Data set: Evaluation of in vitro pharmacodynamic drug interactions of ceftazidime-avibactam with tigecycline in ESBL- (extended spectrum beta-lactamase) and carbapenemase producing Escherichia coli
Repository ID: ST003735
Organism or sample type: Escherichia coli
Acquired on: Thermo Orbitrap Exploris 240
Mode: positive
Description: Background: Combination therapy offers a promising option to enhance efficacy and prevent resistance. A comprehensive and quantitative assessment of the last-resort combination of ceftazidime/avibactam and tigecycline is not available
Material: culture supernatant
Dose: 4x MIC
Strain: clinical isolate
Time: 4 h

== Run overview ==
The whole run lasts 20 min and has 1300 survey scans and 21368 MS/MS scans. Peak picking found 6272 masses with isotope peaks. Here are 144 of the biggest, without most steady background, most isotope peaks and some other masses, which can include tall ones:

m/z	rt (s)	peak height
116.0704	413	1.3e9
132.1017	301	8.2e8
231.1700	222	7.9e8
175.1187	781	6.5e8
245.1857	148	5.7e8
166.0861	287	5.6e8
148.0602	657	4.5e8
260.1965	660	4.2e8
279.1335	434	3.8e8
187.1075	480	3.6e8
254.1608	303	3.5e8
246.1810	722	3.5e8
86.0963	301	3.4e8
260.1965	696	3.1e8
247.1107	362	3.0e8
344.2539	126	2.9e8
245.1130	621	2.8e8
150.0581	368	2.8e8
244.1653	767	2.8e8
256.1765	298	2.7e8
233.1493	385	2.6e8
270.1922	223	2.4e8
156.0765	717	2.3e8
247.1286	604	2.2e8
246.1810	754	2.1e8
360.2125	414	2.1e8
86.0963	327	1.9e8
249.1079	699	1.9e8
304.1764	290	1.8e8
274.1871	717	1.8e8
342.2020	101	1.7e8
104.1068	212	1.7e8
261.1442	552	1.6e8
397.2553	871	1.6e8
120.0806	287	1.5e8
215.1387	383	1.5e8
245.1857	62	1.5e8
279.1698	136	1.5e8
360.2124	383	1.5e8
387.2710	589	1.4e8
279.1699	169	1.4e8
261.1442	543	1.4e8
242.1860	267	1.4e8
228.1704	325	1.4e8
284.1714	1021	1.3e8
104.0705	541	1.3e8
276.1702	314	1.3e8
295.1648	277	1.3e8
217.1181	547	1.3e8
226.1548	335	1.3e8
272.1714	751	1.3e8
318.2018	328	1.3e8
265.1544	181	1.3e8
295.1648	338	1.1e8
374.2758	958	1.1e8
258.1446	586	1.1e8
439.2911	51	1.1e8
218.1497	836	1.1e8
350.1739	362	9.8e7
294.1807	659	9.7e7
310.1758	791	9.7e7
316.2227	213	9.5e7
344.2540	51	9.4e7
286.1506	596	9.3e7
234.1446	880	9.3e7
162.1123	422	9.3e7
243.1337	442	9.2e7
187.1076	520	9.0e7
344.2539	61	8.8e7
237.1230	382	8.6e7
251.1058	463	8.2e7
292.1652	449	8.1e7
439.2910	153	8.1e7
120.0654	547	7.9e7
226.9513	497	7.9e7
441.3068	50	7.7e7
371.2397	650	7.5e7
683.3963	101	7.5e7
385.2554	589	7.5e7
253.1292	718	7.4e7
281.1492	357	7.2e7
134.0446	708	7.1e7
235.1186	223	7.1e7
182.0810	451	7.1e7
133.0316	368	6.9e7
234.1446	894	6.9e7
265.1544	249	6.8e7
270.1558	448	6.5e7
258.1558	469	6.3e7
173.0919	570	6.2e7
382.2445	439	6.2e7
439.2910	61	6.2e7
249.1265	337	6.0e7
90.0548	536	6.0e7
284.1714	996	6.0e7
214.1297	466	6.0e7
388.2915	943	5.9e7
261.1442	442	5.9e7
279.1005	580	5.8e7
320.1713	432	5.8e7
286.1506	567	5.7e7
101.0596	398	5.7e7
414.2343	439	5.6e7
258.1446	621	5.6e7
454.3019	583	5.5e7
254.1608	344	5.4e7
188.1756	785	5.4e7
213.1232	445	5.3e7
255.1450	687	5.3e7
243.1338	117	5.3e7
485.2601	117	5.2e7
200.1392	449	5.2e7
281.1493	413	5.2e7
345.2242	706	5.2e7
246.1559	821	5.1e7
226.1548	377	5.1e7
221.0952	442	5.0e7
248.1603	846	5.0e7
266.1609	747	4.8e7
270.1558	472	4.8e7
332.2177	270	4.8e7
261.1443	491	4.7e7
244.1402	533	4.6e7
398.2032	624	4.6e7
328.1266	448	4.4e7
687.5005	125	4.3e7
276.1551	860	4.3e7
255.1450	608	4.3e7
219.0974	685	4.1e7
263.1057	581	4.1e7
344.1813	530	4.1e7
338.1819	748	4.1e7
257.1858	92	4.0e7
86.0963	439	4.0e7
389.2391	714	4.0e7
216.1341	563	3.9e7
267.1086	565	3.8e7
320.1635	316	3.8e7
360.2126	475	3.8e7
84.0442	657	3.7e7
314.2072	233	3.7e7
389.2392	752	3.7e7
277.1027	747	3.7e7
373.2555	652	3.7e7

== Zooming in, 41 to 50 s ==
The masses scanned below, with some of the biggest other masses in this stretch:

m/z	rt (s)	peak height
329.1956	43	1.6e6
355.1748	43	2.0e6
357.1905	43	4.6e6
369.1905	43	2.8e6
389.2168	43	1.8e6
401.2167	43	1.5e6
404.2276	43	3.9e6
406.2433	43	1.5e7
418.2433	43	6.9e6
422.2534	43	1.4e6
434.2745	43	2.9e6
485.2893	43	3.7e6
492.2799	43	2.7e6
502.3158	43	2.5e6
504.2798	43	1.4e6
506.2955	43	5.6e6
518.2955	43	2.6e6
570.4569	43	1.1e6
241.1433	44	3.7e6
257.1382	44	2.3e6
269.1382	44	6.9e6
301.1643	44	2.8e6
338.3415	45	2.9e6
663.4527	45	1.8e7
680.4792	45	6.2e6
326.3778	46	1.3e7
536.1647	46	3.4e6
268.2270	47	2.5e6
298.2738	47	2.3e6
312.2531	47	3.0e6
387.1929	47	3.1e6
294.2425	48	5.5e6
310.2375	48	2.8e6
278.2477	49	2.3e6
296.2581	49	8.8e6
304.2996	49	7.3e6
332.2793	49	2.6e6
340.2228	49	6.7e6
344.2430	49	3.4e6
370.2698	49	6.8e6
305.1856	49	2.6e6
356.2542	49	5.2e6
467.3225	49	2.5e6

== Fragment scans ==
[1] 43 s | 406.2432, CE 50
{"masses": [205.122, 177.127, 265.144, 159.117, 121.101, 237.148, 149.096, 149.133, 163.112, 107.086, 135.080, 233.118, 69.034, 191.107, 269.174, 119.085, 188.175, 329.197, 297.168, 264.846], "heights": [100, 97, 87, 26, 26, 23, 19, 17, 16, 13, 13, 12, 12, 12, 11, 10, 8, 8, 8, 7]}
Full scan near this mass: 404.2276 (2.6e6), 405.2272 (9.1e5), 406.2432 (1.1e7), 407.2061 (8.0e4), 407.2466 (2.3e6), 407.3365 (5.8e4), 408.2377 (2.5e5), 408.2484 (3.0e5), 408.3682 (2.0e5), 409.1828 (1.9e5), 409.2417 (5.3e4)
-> C19H36NO8+; most likely C19H32O8 as [M+NH4]+. No structure assigned. Likely class: Carboxylic acids and derivatives.
Peak formulas, by exact mass: 297.168 = C16H25O5+; 269.174 = C15H25O4+; 205.122 = C13H17O2+; 191.107 = C12H15O2+; 177.127 = C12H17O+; 163.112 = C11H15O+; 159.117 = C12H15+; 149.133 = C11H17+; 149.096 = C10H13O+; 135.080 = C9H11O+; 121.101 = C9H13+; 119.085 = C9H11+; 107.086 = C8H11+; 69.034 = C4H5O+

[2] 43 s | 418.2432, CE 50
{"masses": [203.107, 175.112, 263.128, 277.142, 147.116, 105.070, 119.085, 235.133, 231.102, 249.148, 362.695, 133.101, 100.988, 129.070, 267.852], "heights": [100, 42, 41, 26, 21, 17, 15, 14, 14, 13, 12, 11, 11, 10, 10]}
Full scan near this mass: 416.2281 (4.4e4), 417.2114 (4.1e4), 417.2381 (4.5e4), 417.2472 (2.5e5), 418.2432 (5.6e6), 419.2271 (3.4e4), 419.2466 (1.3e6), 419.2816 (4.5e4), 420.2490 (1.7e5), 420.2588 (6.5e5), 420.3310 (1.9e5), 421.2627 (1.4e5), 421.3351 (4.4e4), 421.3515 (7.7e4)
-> C20H36NO8+; most likely C20H32O8 as [M+NH4]+. No structure assigned.
Peak formulas, by exact mass: 203.107 = C13H15O2+; 175.112 = C12H15O+; 147.116 = C11H15+; 133.101 = C10H13+; 129.070 = C10H9+; 119.085 = C9H11+; 105.070 = C8H9+; 100.988 = C3HO4+

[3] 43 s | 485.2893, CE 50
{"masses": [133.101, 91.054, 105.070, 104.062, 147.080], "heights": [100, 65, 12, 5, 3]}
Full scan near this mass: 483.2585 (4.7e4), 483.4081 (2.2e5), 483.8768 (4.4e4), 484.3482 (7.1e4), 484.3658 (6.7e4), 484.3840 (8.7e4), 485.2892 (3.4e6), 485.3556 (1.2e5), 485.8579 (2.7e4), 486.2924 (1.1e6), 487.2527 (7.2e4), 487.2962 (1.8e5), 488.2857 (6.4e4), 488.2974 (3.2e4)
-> Likely CCCc1ccc(C2OC(C(O)CO)C3OC(c4ccc(CCC)cc4)OC(CCC)C3O2)cc1 (C29H40O6, [M+H]+).
Candidates for C29H40O6 [M+H]+, with the chance of each: CCCc1ccc(C2OC(C(O)CO)C3OC(c4ccc(CCC)cc4)OC(CCC)C3O2)cc1: 87%; not listed: 13%
Peak formulas, by exact mass: 133.101 = C10H13+; 105.070 = C8H9+; 91.054 = C7H7+ benzyl/tropylium

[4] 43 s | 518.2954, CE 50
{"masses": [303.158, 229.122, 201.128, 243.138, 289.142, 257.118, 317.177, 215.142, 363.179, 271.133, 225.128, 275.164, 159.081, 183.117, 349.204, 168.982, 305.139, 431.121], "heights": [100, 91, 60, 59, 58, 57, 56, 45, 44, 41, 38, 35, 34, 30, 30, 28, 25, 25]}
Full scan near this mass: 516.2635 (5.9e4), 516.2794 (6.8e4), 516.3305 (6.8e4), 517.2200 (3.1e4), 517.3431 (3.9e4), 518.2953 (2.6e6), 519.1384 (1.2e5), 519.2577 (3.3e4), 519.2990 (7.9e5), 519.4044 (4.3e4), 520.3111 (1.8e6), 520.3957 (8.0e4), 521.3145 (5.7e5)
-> Best ion formula, uncertain: C25H44NO10+.
Peak formulas, by exact mass: 275.164 = C17H23O3+; 271.133 = C17H19O3+; 257.118 = C16H17O3+; 243.138 = C16H19O2+; 229.122 = C15H17O2+; 225.128 = C16H17O+; 215.142 = C15H19O+; 201.128 = C14H17O+; 183.117 = C14H15+; 159.081 = C11H11O+

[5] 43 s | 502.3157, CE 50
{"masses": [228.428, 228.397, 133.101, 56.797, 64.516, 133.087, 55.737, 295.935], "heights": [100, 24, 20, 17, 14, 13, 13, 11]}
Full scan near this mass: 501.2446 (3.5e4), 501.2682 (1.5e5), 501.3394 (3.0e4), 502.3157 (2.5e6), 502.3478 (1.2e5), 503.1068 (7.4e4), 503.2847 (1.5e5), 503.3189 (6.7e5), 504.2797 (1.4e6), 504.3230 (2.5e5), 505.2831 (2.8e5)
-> Comes out with scan 3, and the two masses fit one molecule, C29H40O6, as [M+H]+ there and [M+NH4]+ here. That would make the ion C29H44NO6+.

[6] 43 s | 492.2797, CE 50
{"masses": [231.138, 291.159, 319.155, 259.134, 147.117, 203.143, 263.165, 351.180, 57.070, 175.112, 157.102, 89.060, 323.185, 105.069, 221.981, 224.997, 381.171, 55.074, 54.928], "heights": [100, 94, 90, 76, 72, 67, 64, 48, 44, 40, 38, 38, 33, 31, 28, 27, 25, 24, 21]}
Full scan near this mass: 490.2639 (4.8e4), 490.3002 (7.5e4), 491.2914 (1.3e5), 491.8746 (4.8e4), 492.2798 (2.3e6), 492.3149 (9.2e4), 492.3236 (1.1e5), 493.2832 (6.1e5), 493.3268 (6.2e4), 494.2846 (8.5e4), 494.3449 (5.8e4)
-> Best ion formula, uncertain: C22H39N5NaO6+. This ion alone may not settle the call.
Peak formulas, by exact mass: 351.180 = C19H27O6+; 323.185 = C18H27O5+; 291.159 = C17H23O4+; 259.134 = C16H19O3+; 231.138 = C15H19O2+; 203.143 = C14H19O+; 175.112 = C12H15O+; 157.102 = C12H13+; 147.117 = C11H15+; 105.069 = C8H9+; 57.070 = C4H9+

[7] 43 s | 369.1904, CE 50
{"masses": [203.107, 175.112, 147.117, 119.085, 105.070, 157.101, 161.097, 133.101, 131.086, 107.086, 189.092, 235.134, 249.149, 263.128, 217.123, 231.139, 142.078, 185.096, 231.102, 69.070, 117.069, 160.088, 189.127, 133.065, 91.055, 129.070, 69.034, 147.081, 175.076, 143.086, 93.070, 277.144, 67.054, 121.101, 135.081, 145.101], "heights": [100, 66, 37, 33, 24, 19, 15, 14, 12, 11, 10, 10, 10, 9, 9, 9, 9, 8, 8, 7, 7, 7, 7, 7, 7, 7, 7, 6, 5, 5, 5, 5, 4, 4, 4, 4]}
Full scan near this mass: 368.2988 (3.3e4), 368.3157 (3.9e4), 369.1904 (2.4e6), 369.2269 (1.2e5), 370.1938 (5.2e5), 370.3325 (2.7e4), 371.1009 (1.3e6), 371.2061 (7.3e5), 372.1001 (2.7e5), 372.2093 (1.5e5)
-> C19H29O7+; most likely C19H28O7 as [M+H]+. No structure assigned.
Peak formulas, by exact mass: 277.144 = C16H21O4+ (C3H8O3 lost); 263.128 = C15H19O4+; 249.149 = C15H21O3+; 231.139 = C15H19O2+; 217.123 = C14H17O2+; 203.107 = C13H15O2+; 189.127 = C13H17O+; 189.092 = C12H13O2+; 185.096 = C13H13O+; 175.112 = C12H15O+; 175.076 = C11H11O2+; 161.097 = C11H13O+; 157.101 = C12H13+; 147.117 = C11H15+; 147.081 = C10H11O+; 143.086 = C11H11+; 135.081 = C9H11O+; 133.101 = C10H13+; 133.065 = C9H9O+; 131.086 = C10H11+; 129.070 = C10H9+; 121.101 = C9H13+; 119.085 = C9H11+; 117.069 = C9H9+; 107.086 = C8H11+; 105.070 = C8H9+; 93.070 = C7H9+; 91.055 = C7H7+; 69.070 = C5H9+; 69.034 = C4H5O+; 67.054 = C5H7+

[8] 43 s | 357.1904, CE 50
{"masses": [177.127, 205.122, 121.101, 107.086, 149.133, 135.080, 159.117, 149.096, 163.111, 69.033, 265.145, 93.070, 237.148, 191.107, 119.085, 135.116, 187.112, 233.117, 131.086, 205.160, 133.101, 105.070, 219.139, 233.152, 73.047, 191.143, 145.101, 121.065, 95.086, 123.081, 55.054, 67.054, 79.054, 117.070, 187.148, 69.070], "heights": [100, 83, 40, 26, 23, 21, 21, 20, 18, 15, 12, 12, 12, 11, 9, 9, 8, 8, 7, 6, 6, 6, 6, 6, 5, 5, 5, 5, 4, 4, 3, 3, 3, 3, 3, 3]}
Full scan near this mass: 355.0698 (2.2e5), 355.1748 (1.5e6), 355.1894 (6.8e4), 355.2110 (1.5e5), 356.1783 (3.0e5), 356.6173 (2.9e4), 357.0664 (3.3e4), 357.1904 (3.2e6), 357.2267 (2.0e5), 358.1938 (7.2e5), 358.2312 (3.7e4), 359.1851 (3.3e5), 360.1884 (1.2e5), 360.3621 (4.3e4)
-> C18H29O7+; most likely C18H28O7 as [M+H]+. No structure assigned.
Peak formulas, by exact mass: 237.148 = C14H21O3+; 233.152 = C15H21O2+; 219.139 = C14H19O2+; 205.122 = C13H17O2+; 191.143 = C13H19O+; 191.107 = C12H15O2+; 187.112 = C13H15O+; 177.127 = C12H17O+; 163.111 = C11H15O+; 159.117 = C12H15+; 149.133 = C11H17+; 149.096 = C10H13O+; 145.101 = C11H13+; 135.116 = C10H15+; 135.080 = C9H11O+; 133.101 = C10H13+; 131.086 = C10H11+; 121.101 = C9H13+; 121.065 = C8H9O+; 119.085 = C9H11+; 107.086 = C8H11+; 105.070 = C8H9+; 95.086 = C7H11+; 93.070 = C7H9+; 69.033 = C4H5O+

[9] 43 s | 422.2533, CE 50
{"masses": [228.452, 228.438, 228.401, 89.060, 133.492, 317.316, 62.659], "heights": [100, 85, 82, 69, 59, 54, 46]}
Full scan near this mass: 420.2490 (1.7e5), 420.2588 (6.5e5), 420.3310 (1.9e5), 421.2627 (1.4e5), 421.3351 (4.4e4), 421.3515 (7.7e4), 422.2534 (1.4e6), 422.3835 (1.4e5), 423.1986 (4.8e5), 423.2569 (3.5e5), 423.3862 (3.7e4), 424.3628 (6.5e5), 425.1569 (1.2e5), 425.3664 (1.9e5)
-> Best ion formula, uncertain: C23H36NO6+. This scan alone may not settle the call. Some main peaks are unassigned, so the spectrum may be mixed.

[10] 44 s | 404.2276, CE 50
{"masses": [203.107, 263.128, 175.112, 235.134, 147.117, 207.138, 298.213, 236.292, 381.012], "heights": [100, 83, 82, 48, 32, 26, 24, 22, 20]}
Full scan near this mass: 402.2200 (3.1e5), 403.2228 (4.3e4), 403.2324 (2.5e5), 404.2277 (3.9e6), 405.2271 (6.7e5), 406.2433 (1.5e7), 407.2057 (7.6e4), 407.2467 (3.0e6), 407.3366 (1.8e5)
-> Candidate ion formulas, none certain: C19H34NO8+ 0.60. The first would be C19H30O8 as [M+NH4]+. Assuming C19H34NO8+: assigned product ions: 207.138 C13H19O2+, 203.107 C13H15O2+, 175.112 C12H15O+, 147.117 C11H15+. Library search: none.

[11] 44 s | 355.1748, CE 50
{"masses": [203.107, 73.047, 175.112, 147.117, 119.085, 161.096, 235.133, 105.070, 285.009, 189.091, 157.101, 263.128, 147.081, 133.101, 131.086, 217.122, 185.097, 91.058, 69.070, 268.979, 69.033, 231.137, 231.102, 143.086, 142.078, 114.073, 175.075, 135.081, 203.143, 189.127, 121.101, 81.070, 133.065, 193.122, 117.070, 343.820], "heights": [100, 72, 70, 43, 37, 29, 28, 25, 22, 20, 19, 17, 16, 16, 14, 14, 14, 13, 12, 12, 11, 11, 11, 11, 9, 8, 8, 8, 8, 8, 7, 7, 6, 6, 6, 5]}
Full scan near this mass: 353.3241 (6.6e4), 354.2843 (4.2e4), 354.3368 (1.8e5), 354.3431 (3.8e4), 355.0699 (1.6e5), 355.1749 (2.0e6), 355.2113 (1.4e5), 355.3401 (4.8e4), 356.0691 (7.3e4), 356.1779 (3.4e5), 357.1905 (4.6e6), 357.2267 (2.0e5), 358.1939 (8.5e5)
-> C18H27O7+; most likely C18H26O7 as [M+H]+. No structure assigned.
Peak formulas, by exact mass: 263.128 = C15H19O4+ (C3H8O3 lost); 235.133 = C14H19O3+; 217.122 = C14H17O2+; 203.143 = C14H19O+; 203.107 = C13H15O2+; 193.122 = C12H17O2+; 189.127 = C13H17O+; 189.091 = C12H13O2+; 185.097 = C13H13O+; 175.112 = C12H15O+; 175.075 = C11H11O2+; 161.096 = C11H13O+; 157.101 = C12H13+; 147.117 = C11H15+; 147.081 = C10H11O+; 143.086 = C11H11+; 135.081 = C9H11O+; 133.101 = C10H13+; 133.065 = C9H9O+; 131.086 = C10H11+; 121.101 = C9H13+; 119.085 = C9H11+; 117.070 = C9H9+; 105.070 = C8H9+; 81.070 = C6H9+; 69.070 = C5H9+; 69.033 = C4H5O+

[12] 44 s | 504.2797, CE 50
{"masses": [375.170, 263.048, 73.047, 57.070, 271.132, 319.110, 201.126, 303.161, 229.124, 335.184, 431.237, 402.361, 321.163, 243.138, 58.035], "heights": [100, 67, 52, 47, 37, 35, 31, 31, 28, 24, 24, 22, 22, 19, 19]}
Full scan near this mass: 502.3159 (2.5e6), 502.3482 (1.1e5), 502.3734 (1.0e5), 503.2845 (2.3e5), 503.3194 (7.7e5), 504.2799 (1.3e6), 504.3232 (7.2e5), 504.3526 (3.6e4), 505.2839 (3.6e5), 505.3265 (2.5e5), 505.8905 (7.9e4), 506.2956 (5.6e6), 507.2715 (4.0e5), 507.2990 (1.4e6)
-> Best ion formula, uncertain: C23H39N5NaO6+. This ion alone may not settle the call.

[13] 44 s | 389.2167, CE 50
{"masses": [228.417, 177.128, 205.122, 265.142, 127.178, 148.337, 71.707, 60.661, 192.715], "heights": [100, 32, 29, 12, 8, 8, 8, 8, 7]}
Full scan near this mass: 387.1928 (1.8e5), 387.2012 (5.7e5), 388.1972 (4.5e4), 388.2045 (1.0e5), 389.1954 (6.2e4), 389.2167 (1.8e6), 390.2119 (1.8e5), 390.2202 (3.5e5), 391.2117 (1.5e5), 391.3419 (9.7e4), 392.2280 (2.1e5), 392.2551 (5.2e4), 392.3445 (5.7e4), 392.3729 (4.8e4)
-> Elutes with scan 1, and together they fit one molecule, C19H32O8, as [M+NH4]+ there and [M+H]+ here. The ion is then C19H33O8+.

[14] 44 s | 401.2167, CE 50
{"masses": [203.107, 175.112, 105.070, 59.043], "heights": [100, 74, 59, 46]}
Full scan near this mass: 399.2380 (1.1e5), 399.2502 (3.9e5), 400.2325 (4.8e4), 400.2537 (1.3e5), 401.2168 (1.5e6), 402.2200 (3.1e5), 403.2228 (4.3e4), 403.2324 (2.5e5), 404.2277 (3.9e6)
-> Comes out with scan 2, and together they fit one molecule, C20H32O8, as [M+NH4]+ there and [M+H]+ here. So this ion is probably C20H33O8+.
Peak formulas, by exact mass: 203.107 = C13H15O2+; 175.112 = C12H15O+; 105.070 = C8H9+

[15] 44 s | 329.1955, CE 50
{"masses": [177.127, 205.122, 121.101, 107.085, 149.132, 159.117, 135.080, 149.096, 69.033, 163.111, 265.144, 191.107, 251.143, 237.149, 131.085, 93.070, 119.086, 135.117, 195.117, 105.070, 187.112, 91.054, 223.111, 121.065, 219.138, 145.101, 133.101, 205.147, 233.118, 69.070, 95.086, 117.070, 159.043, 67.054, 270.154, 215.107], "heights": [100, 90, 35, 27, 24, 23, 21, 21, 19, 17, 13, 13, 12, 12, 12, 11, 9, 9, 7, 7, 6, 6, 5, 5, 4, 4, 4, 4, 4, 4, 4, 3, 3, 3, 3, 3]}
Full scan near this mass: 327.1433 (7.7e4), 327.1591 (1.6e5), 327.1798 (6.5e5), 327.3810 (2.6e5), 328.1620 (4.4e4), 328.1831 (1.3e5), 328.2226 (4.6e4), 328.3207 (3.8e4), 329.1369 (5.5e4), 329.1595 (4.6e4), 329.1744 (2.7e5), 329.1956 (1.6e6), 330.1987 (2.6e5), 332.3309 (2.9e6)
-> C17H29O6+; most likely C17H28O6 as [M+H]+. No structure assigned.
Peak formulas, by exact mass: 265.144 = C15H21O4+; 237.149 = C14H21O3+ (C3H8O3 lost); 219.138 = C14H19O2+; 195.117 = C15H15+; 177.127 = C12H17O+; 163.111 = C11H15O+; 159.117 = C12H15+; 149.132 = C11H17+; 149.096 = C10H13O+; 145.101 = C11H13+; 135.117 = C10H15+; 135.080 = C9H11O+; 133.101 = C10H13+; 131.085 = C10H11+; 121.101 = C9H13+; 121.065 = C8H9O+; 119.086 = C9H11+; 107.085 = C8H11+; 105.070 = C8H9+; 93.070 = C7H9+; 91.054 = C7H7+; 69.033 = C4H5O+

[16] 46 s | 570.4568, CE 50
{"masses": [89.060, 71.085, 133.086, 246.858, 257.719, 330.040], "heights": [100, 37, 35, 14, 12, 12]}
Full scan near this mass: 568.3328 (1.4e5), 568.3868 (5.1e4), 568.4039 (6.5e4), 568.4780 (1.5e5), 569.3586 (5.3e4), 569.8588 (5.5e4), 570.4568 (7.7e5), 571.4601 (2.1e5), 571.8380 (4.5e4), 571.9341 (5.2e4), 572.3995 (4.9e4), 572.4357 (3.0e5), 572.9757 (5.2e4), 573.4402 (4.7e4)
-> Tentatively CCCCCCCCCCCCCOCCOCCOCCOCCOCCOCCOCCOCCO or a related isomer (C29H60O9, [M+NH4]+).
Peak formulas, by exact mass: 133.086 = C6H13O3+; 89.060 = C4H9O2+; 71.085 = C5H11+

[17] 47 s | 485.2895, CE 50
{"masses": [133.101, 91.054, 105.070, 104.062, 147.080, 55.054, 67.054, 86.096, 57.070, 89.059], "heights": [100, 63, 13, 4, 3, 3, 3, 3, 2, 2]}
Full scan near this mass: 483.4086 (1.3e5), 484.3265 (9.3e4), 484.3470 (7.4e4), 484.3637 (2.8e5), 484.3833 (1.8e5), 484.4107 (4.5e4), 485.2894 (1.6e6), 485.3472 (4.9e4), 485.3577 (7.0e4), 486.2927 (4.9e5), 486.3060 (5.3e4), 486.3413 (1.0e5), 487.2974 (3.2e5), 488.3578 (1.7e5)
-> The ion is C29H41O6+.
Peak formulas, by exact mass: 133.101 = C10H13+; 105.070 = C8H9+; 91.054 = C7H7+

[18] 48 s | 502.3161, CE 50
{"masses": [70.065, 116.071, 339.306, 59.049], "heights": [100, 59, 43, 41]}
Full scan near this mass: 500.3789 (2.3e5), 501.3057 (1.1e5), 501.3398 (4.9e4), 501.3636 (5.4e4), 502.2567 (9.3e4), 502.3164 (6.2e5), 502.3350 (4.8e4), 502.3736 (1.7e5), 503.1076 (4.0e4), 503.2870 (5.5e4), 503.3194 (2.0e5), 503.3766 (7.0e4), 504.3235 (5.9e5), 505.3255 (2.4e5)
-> Elutes with scan 3, and the two masses fit one molecule, C29H40O6, as [M+H]+ there and [M+NH4]+ here. The ion is then C29H44NO6+.
Peak formulas, by exact mass: 116.071 = C5H10NO2+; 70.065 = C4H8N+; 59.049 = C3H7O+

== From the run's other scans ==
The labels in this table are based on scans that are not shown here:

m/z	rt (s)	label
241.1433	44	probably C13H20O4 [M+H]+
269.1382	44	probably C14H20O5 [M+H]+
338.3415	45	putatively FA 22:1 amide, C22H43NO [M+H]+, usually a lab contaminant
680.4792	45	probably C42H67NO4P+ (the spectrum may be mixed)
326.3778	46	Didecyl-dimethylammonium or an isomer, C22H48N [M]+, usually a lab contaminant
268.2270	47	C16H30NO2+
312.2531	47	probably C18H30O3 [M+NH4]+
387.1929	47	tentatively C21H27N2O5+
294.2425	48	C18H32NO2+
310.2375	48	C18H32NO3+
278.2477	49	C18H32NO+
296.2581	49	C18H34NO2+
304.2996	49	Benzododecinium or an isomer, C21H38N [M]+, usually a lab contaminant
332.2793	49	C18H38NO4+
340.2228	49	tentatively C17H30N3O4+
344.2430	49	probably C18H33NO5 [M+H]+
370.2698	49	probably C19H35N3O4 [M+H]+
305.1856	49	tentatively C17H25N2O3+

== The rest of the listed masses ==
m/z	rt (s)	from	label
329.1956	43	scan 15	probably C17H28O6 [M+H]+
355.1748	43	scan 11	probably C18H26O7 [M+H]+
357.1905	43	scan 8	probably C18H28O7 [M+H]+
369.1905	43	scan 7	probably C19H28O7 [M+H]+
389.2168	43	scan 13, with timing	probably [M+H]+ of the molecule that gives 406.2433 (C19H32O8)
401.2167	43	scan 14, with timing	probably [M+H]+ of the molecule that gives 418.2433 (C20H32O8)
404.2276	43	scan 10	unknown
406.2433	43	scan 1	probably C19H32O8 [M+NH4]+
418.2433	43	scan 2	probably C20H32O8 [M+NH4]+
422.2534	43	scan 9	tentatively C23H36NO6+ (the spectrum may be mixed)
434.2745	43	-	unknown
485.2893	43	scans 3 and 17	likely CCCc1ccc(C2OC(C(O)CO)C3OC(c4ccc(CCC)cc4)OC(CCC)C3O2)cc1, C29H40O6 [M+H]+
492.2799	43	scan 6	tentatively C22H39N5NaO6+
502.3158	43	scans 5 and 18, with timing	probably [M+NH4]+ of the molecule that gives 485.2893 (C29H40O6)
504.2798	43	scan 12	tentatively C23H39N5NaO6+
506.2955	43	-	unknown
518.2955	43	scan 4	tentatively C25H44NO10+
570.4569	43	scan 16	tentatively CCCCCCCCCCCCCOCCOCCOCCOCCOCCOCCOCCOCCO or an isomer, C29H60O9 [M+NH4]+, usually a lab contaminant
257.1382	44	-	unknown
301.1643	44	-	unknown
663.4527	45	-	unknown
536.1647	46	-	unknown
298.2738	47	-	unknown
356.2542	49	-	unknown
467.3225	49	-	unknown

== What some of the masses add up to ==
- At 43 s, 2 masses probably come from one molecule, likely CCCc1ccc(C2OC(C(O)CO)C3OC(c4ccc(CCC)cc4)OC(CCC)C3O2)cc1 (C29H40O6): 485.2893 [M+H]+ and 502.3158 [M+NH4]+.
- At 43 s, 2 masses probably come from one molecule, C19H32O8: 406.2433 [M+NH4]+ and 389.2168 [M+H]+.
- At 43 s, 2 masses probably come from one molecule, C20H32O8: 418.2433 [M+NH4]+ and 401.2167 [M+H]+.